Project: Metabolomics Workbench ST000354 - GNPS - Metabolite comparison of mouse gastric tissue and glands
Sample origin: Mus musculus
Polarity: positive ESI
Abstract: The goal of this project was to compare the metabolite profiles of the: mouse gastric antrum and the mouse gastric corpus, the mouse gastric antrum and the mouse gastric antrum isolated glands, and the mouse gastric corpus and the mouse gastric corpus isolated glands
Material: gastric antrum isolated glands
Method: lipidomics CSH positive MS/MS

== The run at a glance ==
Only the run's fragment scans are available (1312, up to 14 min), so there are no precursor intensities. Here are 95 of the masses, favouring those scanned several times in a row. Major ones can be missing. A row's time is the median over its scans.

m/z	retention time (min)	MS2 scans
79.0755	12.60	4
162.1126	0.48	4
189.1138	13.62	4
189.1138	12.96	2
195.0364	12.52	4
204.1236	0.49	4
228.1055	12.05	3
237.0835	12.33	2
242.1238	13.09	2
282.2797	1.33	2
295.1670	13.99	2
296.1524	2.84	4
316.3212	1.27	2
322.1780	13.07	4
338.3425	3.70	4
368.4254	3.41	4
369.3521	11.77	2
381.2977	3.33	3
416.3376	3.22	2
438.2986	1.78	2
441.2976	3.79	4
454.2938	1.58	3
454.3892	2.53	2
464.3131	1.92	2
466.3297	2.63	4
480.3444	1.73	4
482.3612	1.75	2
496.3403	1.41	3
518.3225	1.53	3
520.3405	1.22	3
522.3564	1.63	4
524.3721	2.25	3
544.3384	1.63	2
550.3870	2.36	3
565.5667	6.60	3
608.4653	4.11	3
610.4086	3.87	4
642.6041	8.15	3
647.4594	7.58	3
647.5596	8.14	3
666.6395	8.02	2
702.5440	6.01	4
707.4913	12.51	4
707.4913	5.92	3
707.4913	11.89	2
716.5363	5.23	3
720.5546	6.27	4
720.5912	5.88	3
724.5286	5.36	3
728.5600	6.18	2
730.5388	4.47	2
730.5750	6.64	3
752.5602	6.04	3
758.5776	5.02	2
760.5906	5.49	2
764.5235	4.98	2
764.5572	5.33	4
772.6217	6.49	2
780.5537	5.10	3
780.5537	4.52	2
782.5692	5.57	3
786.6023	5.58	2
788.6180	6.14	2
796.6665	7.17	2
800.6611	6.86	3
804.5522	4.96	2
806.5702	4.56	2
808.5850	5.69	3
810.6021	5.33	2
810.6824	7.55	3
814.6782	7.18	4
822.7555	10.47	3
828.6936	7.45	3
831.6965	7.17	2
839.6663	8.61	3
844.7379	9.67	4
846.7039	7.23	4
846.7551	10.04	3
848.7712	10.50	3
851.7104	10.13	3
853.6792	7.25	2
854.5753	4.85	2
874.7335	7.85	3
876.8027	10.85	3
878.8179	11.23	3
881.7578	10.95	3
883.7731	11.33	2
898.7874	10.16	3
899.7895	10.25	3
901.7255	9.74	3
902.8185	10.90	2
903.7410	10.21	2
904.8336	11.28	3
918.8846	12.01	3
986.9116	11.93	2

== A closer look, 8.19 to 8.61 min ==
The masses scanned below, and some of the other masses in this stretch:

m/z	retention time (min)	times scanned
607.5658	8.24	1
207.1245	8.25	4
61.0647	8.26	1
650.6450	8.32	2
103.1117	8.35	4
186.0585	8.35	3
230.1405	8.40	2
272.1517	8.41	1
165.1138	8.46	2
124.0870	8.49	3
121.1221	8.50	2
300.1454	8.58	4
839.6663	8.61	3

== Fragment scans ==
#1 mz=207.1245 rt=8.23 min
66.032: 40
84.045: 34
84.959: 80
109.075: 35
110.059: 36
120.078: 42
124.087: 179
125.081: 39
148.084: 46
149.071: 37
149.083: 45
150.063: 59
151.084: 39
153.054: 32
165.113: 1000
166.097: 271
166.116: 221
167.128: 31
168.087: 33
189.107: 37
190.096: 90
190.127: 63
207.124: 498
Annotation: C10H15N4O+; most likely C10H14N4O as [M+H]+. No structure assigned. Confidence 0.83.
Fragment ions:
207.124 = C10H15N4O+ (precursor)
190.096 = C10H12N3O+ (NH3 lost)
166.097 = C8H12N3O+ (C2H3N lost)
165.113 = C8H13N4+ (C2H2O lost)
149.083 = C7H9N4+ (C3H6O lost)
124.087 = C6H10N3+ (C4H5NO lost)

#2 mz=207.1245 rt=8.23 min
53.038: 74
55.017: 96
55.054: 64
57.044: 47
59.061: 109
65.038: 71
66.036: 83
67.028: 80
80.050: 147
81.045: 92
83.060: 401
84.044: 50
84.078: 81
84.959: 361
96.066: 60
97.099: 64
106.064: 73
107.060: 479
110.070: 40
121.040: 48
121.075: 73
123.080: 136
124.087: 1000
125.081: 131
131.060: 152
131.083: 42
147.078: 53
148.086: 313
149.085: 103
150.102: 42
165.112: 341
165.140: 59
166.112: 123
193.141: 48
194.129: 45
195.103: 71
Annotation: The ion is C10H15N4O+. Confidence 0.91.
Fragment ions:
150.102 = C8H12N3+ (C2H3NO lost)
131.060 = C8H7N2+ (C2H8N2O lost)
125.081 = C5H9N4+ (C5H6O lost)
124.087 = C6H10N3+ (C4H5NO lost)
123.080 = C8H11O+ (C2H4N4 lost)
121.075 = C7H9N2+ (C3H6N2O lost)
121.040 = C6H5N2O+ (C4H10N2 lost)
107.060 = C6H7N2+
84.044 = C4H6NO+
83.060 = C4H7N2+
81.045 = C4H5N2+
80.050 = C5H6N+
67.028 = C3H3N2+
65.038 = C5H5+
59.061 = C2H7N2+
57.044 = C2H5N2+
55.054 = C4H7+
53.038 = C4H5+

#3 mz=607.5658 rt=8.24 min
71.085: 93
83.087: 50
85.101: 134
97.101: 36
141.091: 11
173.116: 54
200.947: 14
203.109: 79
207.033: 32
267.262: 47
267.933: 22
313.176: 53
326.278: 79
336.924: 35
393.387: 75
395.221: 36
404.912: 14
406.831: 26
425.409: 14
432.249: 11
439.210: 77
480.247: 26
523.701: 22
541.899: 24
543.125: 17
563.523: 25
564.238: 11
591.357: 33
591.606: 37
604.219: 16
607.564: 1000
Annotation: Best ion formula, uncertain: C39H75O4+.

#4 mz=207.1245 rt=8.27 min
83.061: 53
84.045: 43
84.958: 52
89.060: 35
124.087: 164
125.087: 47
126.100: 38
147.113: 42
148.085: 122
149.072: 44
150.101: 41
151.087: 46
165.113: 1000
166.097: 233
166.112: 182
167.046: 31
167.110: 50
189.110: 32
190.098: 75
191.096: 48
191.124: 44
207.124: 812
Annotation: C10H15N4O+; most likely C10H14N4O as [M+H]+. No structure assigned. Confidence 0.83.
Fragment ions:
207.124 = C10H15N4O+ (precursor)
190.098 = C10H12N3O+ (NH3 lost)
166.097 = C8H12N3O+ (C2H3N lost)
165.113 = C8H13N4+ (C2H2O lost)
151.087 = C8H11N2O+ (C2H4N2 lost)
124.087 = C6H10N3+ (C4H5NO lost)
84.045 = C4H6NO+
83.061 = C4H7N2+

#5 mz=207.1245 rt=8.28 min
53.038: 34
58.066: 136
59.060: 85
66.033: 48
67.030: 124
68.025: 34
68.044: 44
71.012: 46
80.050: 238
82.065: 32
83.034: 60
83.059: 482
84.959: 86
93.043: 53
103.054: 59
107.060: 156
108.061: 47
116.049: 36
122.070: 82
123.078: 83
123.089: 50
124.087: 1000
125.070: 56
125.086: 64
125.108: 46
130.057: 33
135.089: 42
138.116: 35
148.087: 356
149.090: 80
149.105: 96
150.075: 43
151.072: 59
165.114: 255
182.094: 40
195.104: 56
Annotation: The ion is C10H15N4O+. Confidence 0.91.
Fragment ions:
165.114 = C8H13N4+ (C2H2O lost)
148.087 = C8H10N3+ (C2H5NO lost)
125.108 = C7H13N2+ (C3H2N2O lost)
124.087 = C6H10N3+ (C4H5NO lost)
107.060 = C6H7N2+
103.054 = C8H7+
83.059 = C4H7N2+
80.050 = C5H6N+
66.033 = C4H4N+
59.060 = C2H7N2+
58.066 = C3H8N+

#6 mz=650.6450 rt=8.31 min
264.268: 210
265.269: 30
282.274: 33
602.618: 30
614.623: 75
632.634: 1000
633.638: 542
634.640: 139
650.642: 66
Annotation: Lipid Cer 42:1;O2 (C42H83NO3, [M+H]+); chains and positions are not fixed. Confidence 0.91.
Fragment ions:
650.642 = C42H84NO3+ (precursor)
632.634 = C42H82NO2+ (H2O lost)
614.623 = C42H80NO+ (2 H2O lost)
264.268 = C18H34N+

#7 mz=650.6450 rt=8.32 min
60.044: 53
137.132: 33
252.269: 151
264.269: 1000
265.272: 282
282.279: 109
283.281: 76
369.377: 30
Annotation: Cer 18:1;O2/24:0, C42H83NO3, [M+H]+; ceramide by its class-specific fragments. Double-bond positions are not determined.
Fragment ions:
282.279 = C18H36NO+
264.269 = C18H34N+
252.269 = C17H34N+
60.044 = C2H6NO+

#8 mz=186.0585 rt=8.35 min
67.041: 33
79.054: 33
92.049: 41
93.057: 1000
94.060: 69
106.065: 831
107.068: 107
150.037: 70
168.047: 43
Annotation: C8H12NO2S+; most likely C8H11NO2S as [M+H]+. No structure assigned. Confidence 0.99. Likely class: Pyridines and derivatives.
Fragment ions:
168.047 = C8H10NOS+ (H2O lost)
150.037 = C8H8NS+ (2 H2O lost)
106.065 = C7H8N+ (CH4O2S lost)
93.057 = C6H7N+•
92.049 = C6H6N+ (C2H6O2S lost)

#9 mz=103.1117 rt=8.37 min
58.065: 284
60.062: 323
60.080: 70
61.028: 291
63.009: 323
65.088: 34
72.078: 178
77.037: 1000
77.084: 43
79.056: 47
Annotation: C6H15O+; most likely C6H14O as [M+H]+. No structure assigned. Much of the strong signal is not assigned to this ion.

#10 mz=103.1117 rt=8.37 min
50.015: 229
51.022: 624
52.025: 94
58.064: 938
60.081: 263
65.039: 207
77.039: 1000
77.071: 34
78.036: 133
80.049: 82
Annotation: Best ion formula, uncertain: C6H15O+. This scan alone may not settle the call. Much of the strong signal is not assigned to this ion.

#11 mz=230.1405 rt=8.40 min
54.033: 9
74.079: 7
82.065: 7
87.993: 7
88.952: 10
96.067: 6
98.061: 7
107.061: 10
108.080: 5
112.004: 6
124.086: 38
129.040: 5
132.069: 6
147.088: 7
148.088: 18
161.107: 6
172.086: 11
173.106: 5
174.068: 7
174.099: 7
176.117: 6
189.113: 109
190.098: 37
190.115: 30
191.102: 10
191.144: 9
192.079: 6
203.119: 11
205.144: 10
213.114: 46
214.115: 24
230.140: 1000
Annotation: Best ion formula, uncertain: C12H16N5+. Confidence 0.54.
Fragment ions:
230.140 = C12H16N5+ (precursor)
213.114 = C12H13N4+ (NH3 lost)
189.113 = C10H13N4+ (C2H3N lost)
172.086 = C10H10N3+ (C2H6N2 lost)
161.107 = C10H13N2+ (C2H3N3 lost)
124.086 = C6H10N3+
108.080 = C7H10N+
107.061 = C6H7N2+
82.065 = C5H8N+

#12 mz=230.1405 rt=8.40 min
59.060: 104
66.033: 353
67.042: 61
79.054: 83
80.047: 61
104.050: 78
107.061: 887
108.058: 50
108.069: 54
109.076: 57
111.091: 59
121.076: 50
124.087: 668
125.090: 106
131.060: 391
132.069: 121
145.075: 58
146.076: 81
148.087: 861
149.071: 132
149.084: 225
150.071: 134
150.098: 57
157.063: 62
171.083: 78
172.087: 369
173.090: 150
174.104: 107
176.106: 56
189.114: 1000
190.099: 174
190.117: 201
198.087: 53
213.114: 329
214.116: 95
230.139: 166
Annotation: The ion is C12H16N5+. Confidence 1.00. Likely class: Diazines.
Fragment ions:
230.139 = C12H16N5+ (precursor)
213.114 = C12H13N4+ (NH3 lost)
189.114 = C10H13N4+ (C2H3N lost)
172.087 = C10H10N3+ (C2H6N2 lost)
148.087 = C8H10N3+ (C4H6N2 lost)
132.069 = C8H8N2+•
131.060 = C8H7N2+ (C4H9N3 lost)
124.087 = C6H10N3+
121.076 = C7H9N2+
111.091 = C6H11N2+
109.076 = C6H9N2+
107.061 = C6H7N2+
104.050 = C7H6N+
79.054 = C6H7+
66.033 = C4H4N+
59.060 = C2H7N2+

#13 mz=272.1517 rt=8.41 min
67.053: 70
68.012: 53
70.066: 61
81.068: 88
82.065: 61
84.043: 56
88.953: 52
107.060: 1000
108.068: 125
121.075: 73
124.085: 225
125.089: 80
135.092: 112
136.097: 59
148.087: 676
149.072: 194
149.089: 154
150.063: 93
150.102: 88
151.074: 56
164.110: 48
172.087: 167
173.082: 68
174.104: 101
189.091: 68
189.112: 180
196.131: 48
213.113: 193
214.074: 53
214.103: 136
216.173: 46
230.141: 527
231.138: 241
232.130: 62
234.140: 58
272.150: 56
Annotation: Mass differences fit C2H2O to 230.141. Small ions: 173.082 C9H9N4+, 172.087 C10H10N3+, 148.087 C8H10N3+, 136.097 C5H14NO3+, 135.092 C8H11N2+, 121.075 C7H9N2+, 107.060 C6H7N2+, 82.065 C5H8N+, 70.066 C4H8N+.

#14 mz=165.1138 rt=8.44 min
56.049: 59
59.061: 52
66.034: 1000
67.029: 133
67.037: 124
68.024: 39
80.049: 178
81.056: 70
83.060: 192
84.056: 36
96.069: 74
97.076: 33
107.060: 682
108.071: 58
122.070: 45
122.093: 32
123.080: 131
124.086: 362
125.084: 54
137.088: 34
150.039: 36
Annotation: The ion is C8H13N4+. Confidence 1.00.
Fragment ions:
124.086 = C6H10N3+ (C2H3N lost)
123.080 = C6H9N3+•
122.070 = C6H8N3+ (C2H5N lost)
107.060 = C6H7N2+ (C2H6N2 lost)
83.060 = C4H7N2+ (C4H6N2 lost)
80.049 = C5H6N+ (C3H7N3 lost)
67.029 = C3H3N2+ (C5H10N2 lost)
66.034 = C4H4N+ (C4H9N3 lost)
59.061 = C2H7N2+
56.049 = C3H6N+

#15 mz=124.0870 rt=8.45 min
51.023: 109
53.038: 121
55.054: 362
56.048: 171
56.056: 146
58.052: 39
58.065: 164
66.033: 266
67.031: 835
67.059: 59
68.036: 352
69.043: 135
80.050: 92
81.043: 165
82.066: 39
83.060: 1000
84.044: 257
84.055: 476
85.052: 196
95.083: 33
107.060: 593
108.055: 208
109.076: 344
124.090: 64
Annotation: The ion is C6H10N3+. Confidence 1.00.
Fragment ions:
108.055 = C5H6N3+ (CH4 lost)
107.060 = C6H7N2+ (NH3 lost)
84.055 = C3H6N3+ (C3H4 lost)
83.060 = C4H7N2+ (C2H3N lost)
80.050 = C5H6N+ (CH4N2 lost)
58.065 = C3H8N+ (C3H2N2 lost)
55.054 = C4H7+ (C2H3N3 lost)
53.038 = C4H5+ (C2H5N3 lost)
51.023 = C4H3+ (C2H7N3 lost)

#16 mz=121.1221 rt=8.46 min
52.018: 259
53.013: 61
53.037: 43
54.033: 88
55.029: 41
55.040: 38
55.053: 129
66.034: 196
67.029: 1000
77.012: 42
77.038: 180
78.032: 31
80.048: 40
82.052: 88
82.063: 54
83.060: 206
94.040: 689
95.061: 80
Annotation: No annotation.

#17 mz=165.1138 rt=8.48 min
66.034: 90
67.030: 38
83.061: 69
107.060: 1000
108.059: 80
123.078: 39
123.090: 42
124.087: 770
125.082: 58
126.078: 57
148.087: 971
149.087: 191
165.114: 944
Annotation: The ion is C8H13N4+. Confidence 1.00.
Fragment ions:
165.114 = C8H13N4+ (precursor)
148.087 = C8H10N3+ (NH3 lost)
125.082 = C5H9N4+ (C3H4 lost)
124.087 = C6H10N3+ (C2H3N lost)
107.060 = C6H7N2+ (C2H6N2 lost)
83.061 = C4H7N2+ (C4H6N2 lost)
66.034 = C4H4N+ (C4H9N3 lost)

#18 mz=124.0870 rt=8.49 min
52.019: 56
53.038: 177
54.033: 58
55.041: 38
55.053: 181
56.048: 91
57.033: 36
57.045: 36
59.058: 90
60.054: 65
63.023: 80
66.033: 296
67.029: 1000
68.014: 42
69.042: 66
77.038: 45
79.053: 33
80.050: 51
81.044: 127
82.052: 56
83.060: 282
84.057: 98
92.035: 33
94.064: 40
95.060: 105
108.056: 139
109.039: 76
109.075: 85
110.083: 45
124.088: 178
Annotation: C6H10N3+; most likely C6H9N3 as [M+H]+. No structure assigned. Confidence 0.96. Likely class: Diazines.
Possible structures for C6H9N3 [M+H]+ (probability):
0.18 2-amino-4,6-dimethylpyrimidine, Cc1cc(C)nc(N)n1
0.03 CC1=NC(C)=NC(=N)C1 (in silico)
0.79 none of these
Fragment ions:
124.088 = C6H10N3+ (precursor)
108.056 = C5H6N3+ (CH4 lost)
95.060 = C5H7N2+ (CH3N lost)
83.060 = C4H7N2+ (C2H3N lost)
81.044 = C4H5N2+ (C2H5N lost)
80.050 = C5H6N+ (CH4N2 lost)
67.029 = C3H3N2+ (C3H7N lost)
66.033 = C4H4N+ (C2H6N2 lost)
63.023 = C5H3+ (CH7N3 lost)
55.053 = C4H7+ (C2H3N3 lost)
54.033 = C3H4N+ (C3H6N2 lost)
53.038 = C4H5+ (C2H5N3 lost)
52.019 = C3H2N+ (C3H8N2 lost)

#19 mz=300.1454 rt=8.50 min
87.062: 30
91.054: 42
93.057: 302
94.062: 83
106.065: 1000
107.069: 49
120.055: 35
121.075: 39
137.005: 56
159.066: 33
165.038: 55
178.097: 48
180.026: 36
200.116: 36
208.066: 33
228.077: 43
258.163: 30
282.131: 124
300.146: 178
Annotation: Tentative formulas, best first: C14H22NO6+, score 0.51. The first would be C14H21NO6 as [M+H]+. Assuming C14H22NO6+: assigned ions: 165.038 C5H9O6+, 106.065 C7H8N+, 91.054 C7H7+.

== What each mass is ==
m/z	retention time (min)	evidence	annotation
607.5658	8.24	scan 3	tentatively C39H75O4+
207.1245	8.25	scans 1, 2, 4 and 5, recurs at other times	probably C10H14N4O [M+H]+ (perhaps background, or a peak's tail)
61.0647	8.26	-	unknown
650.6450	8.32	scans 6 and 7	Cer 42:1;O2, C42H83NO3 [M+H]+
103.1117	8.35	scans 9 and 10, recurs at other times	probably C6H14O [M+H]+ (the spectrum may be mixed) (perhaps background, or a peak's tail)
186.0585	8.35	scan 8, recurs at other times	probably C8H11NO2S [M+H]+ (perhaps background, or a peak's tail)
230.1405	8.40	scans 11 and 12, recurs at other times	tentatively C12H16N5+ (perhaps background, or a peak's tail)
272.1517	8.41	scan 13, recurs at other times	unknown (perhaps background, or a peak's tail)
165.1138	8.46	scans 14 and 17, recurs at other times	C8H13N4+ (perhaps background, or a peak's tail)
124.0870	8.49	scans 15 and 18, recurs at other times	probably C6H9N3 [M+H]+ (perhaps background, or a peak's tail)
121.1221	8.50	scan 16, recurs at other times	unknown (perhaps background, or a peak's tail)
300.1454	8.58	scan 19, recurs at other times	unknown (perhaps background, or a peak's tail)
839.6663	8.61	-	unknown